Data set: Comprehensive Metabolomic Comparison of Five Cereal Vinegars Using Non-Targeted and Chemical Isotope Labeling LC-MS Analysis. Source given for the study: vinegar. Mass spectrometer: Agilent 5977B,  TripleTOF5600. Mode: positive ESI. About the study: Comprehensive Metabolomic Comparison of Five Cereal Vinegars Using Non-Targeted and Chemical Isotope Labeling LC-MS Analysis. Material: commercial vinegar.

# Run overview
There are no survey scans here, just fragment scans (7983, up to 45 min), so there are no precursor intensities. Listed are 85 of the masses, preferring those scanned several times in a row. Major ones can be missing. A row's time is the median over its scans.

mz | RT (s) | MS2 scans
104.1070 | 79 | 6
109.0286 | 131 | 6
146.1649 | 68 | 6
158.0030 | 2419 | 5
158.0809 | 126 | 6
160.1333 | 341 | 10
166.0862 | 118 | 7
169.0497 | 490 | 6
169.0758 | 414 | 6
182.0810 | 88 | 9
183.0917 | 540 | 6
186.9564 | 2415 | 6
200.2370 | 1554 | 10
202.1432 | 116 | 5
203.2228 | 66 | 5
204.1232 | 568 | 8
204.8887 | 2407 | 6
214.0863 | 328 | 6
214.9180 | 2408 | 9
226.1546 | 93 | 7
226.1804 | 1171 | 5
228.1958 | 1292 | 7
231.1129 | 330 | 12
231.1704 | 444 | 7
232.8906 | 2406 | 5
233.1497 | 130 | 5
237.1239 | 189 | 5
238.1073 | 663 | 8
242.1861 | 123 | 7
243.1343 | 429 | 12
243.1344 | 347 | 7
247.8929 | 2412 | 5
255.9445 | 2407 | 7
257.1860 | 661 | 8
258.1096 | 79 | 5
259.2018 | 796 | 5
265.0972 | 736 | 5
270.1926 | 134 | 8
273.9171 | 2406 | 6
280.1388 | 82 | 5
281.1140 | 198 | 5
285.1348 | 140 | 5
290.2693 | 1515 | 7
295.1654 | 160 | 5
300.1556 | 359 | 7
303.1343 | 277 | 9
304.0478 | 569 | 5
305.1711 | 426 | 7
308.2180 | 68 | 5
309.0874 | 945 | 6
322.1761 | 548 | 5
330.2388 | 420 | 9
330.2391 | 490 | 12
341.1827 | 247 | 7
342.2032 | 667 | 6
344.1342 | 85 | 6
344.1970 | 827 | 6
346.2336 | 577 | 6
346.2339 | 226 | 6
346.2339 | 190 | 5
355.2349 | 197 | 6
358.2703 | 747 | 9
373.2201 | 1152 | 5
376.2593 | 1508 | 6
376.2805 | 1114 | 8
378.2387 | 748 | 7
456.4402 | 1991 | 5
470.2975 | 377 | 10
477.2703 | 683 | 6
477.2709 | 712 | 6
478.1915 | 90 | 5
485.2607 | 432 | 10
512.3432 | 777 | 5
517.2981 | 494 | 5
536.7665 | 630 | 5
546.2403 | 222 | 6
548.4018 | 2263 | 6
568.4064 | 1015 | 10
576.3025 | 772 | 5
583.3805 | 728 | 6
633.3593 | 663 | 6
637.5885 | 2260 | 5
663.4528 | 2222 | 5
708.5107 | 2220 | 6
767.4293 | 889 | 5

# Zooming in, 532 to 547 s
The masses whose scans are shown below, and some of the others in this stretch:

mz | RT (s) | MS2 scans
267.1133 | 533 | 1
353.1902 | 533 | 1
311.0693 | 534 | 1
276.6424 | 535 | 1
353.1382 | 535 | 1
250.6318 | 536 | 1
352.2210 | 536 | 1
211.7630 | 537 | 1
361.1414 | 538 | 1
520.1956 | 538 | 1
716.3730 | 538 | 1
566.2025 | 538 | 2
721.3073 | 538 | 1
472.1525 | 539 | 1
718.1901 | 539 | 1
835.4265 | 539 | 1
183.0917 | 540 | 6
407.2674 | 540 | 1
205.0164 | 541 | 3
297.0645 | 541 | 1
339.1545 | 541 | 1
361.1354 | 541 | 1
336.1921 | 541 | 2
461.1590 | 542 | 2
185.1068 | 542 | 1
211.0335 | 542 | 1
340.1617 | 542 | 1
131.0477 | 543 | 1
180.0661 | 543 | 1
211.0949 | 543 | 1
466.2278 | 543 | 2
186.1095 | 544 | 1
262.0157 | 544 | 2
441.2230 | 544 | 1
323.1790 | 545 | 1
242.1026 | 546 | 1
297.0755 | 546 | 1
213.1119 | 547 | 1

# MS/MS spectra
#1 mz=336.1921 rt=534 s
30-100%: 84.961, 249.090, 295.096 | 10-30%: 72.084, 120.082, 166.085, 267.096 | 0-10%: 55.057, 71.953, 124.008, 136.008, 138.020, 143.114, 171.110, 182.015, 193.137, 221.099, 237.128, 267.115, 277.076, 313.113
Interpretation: Ion formula C17H26N3O4+; adduct and structure open. This scan alone may not settle the call. Much of the strong signal is not assigned to this ion.

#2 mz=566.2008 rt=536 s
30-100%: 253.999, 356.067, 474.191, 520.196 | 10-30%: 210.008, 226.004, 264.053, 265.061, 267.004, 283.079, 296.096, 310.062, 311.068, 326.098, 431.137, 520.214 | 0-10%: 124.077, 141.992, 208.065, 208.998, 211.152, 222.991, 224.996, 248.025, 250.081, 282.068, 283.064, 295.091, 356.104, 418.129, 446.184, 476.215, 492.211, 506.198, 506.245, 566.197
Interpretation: Neutral losses: CH2O2 to 520.196. Ranked ion formulas (unconfirmed): C22H36N3O12S+ 0.17.

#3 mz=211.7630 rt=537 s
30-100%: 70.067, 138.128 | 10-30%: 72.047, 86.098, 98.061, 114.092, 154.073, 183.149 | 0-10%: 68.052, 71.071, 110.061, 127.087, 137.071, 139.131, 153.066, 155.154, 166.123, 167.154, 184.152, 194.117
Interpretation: Not annotated.

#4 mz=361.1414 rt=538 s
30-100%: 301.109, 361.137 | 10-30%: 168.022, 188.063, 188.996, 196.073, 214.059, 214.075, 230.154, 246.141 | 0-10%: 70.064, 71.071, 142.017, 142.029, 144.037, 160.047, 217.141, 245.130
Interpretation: No confident match or formula.

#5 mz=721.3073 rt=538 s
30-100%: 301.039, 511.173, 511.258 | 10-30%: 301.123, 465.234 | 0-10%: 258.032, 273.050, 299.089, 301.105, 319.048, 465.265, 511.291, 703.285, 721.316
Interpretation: Ranked ion formulas (unconfirmed): C33H53O15S+ 0.10.

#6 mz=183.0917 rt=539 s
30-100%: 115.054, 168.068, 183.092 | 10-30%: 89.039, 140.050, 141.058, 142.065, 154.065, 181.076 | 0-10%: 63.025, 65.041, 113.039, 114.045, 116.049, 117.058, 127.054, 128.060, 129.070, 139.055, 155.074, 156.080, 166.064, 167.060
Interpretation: Harman, C12H10N2, [M+H]+, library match (level 2). SMILES Cc1nccc2c1[nH]c1ccccc12. Belongs to Alkaloids and derivatives > Harmala alkaloids.
Assigned peaks:
  183.092 precursor
  168.068 C11H8N2+•
  167.060 C11H7N2+ (CH4 lost)
  154.065 C11H8N+ (CH3N lost)
  142.065 C10H8N+ (C2H3N lost)
  141.058 C10H7N+•
  140.050 C10H6N+ (C2H5N lost)
  139.055 C11H7+ (CH4N2 lost)
  129.070 C10H9+ (C2H2N2 lost)
  127.054 C10H7+ (C2H4N2 lost)
  115.054 C9H7+ (C3H4N2 lost)
  113.039 C9H5+ (C3H6N2 lost)

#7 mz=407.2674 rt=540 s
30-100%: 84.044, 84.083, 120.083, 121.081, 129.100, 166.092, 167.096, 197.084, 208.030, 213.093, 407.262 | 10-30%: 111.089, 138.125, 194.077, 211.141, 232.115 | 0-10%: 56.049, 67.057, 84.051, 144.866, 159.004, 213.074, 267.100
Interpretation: Small ions: 84.044 C4H6NO+, 56.049 C3H6N+.

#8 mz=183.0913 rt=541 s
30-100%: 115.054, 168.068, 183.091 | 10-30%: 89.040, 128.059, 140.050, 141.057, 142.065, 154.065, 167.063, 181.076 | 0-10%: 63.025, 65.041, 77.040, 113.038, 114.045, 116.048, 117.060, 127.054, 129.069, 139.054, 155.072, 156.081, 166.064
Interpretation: Ion formula C12H11N2+; adduct and structure open. Class: Harmala alkaloids.
Assigned peaks:
  183.091 precursor
  168.068 C11H8N2+•
  156.081 C11H10N+ (HCN lost)
  154.065 C11H8N+ (CH3N lost)
  142.065 C10H8N+ (C2H3N lost)
  141.057 C10H7N+•
  140.050 C10H6N+ (C2H5N lost)
  129.069 C10H9+ (C2H2N2 lost)
  127.054 C10H7+ (C2H4N2 lost)
  115.054 C9H7+ (C3H4N2 lost)
  113.038 C9H5+ (C3H6N2 lost)
  89.040 C7H5+ (C5H6N2 lost)

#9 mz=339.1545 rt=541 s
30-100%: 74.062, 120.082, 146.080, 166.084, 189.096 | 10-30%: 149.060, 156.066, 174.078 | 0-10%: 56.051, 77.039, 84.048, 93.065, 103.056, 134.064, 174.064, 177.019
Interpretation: Likely formula C16H22N2O6 ([M+H]+, ion C16H23N2O6+). Class: Carboxylic acids and derivatives.
Assigned peaks:
  174.078 C10H10N2O+•
  156.066 C7H10NO3+
  149.060 C9H9O2+
  120.082 C8H10N+
  77.039 C6H5+

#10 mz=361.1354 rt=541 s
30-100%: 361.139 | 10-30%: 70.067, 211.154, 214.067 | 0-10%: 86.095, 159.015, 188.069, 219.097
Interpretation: Comes out with scan 9, and together they fit one molecule, C16H22N2O6, as [M+H]+ there and [M+Na]+ here. The ion is then C16H22N2NaO6+.

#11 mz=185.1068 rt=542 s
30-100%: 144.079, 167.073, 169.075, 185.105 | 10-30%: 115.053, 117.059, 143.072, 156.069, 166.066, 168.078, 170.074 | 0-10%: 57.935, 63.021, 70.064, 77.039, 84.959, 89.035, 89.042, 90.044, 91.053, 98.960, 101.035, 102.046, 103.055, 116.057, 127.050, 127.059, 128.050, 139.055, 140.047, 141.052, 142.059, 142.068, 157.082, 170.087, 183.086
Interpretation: Small ions: 128.050 C9H6N+, 77.039 C6H5+.

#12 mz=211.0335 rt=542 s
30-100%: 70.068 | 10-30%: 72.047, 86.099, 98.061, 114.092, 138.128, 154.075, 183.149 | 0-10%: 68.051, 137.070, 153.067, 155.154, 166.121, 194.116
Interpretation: No annotation.

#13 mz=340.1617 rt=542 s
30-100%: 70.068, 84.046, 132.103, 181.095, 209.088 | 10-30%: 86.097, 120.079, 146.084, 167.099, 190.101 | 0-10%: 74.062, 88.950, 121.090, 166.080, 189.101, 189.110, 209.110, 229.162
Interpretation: Small ions: 132.103 C6H14NO2+, 86.097 C5H12N+.

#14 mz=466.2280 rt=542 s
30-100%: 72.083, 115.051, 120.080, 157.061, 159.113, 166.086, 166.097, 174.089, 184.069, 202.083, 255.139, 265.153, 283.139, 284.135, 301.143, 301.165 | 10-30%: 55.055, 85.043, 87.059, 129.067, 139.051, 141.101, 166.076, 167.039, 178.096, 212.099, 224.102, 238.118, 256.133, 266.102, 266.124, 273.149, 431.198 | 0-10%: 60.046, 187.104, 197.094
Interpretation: Likely formula C21H31N5O7 ([M+H]+, ion C21H32N5O7+). Class: Polypeptides.
Assigned peaks:
  284.135 C11H18N5O4+
  273.149 C17H21O3+
  266.102 C13H16NO5+
  255.139 C17H19O2+
  238.118 C11H16N3O3+
  224.102 C10H14N3O3+
  202.083 C7H12N3O4+
  166.097 C8H12N3O+
  166.086 C9H12NO2+
  159.113 C7H15N2O2+
  157.061 C6H9N2O3+
  139.051 C6H7N2O2+
  129.067 C5H9N2O2+
  115.051 C4H7N2O2+
  55.055 C4H7+
Chance of each structure for C21H31N5O7 [M+H]+:
  CC(C)C(NC(=O)C(CO)NC(=O)C(N)CC(N)=O)C(=O)NC(Cc1ccccc1)C(=O)O (in silico): 16%
  something else: 84%

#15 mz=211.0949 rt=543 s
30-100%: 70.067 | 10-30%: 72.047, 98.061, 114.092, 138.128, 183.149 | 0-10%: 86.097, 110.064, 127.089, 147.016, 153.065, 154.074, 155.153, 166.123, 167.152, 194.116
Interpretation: No confident match or formula.

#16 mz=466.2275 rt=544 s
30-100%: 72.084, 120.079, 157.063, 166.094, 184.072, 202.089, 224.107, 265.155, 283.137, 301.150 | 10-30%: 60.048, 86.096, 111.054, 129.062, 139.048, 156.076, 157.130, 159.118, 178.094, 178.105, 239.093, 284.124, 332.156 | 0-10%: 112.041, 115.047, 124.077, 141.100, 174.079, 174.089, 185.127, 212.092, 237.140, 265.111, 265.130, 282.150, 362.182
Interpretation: Small ions: 159.118 C12H15+, 124.077 C7H10NO+, 86.096 C5H12N+.

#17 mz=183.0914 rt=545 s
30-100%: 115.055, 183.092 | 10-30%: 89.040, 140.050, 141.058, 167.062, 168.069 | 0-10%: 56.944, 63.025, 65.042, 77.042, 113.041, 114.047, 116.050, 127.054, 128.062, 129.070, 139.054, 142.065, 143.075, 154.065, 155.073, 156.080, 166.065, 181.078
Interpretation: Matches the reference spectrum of Harman. Formula C12H10N2, ion [M+H]+, structure Cc1nccc2c1[nH]c1ccccc12. Compound class: Alkaloids and derivatives > Harmala alkaloids.
Assigned peaks:
  183.092 precursor
  168.069 C11H8N2+•
  167.062 C11H7N2+ (CH4 lost)
  166.065 C12H8N+ (NH3 lost)
  156.080 C11H10N+ (HCN lost)
  154.065 C11H8N+ (CH3N lost)
  142.065 C10H8N+ (C2H3N lost)
  141.058 C10H7N+•
  140.050 C10H6N+ (C2H5N lost)
  139.054 C11H7+ (CH4N2 lost)
  129.070 C10H9+ (C2H2N2 lost)
  128.062 C10H8+•
  127.054 C10H7+ (C2H4N2 lost)
  115.055 C9H7+ (C3H4N2 lost)

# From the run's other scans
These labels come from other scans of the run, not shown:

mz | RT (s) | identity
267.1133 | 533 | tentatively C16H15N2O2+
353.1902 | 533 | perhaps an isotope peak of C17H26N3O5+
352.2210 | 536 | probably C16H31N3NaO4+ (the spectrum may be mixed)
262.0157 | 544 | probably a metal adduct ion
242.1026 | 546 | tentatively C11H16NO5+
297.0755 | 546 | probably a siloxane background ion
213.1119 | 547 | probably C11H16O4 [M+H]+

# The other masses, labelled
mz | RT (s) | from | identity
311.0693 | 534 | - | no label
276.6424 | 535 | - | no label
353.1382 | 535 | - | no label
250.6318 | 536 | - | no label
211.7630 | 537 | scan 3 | no label
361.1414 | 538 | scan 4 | no label
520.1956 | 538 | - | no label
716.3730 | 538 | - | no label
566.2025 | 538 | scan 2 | no label
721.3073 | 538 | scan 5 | no label
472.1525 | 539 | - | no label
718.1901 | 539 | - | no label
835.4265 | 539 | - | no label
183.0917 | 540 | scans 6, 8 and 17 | putatively Harman, C12H10N2 [M+H]+
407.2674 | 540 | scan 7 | no label
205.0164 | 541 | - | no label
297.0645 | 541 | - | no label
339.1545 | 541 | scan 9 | probably C16H22N2O6 [M+H]+
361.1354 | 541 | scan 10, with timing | probably [M+Na]+ of the molecule that gives 339.1545 (C16H22N2O6)
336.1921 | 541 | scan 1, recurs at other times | probably C17H26N3O4+ (the spectrum may be mixed) (perhaps background, or a peak's tail)
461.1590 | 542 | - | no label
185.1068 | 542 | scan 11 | no label
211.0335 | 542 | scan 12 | no label
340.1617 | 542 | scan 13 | no label
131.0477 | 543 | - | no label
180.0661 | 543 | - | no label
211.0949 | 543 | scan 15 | no label
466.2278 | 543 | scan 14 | probably C21H31N5O7 [M+H]+
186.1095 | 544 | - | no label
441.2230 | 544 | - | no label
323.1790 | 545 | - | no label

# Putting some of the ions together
- At 541 s, 2 masses probably come from one molecule, C16H22N2O6: 339.1545 [M+H]+ and 361.1354 [M+Na]+.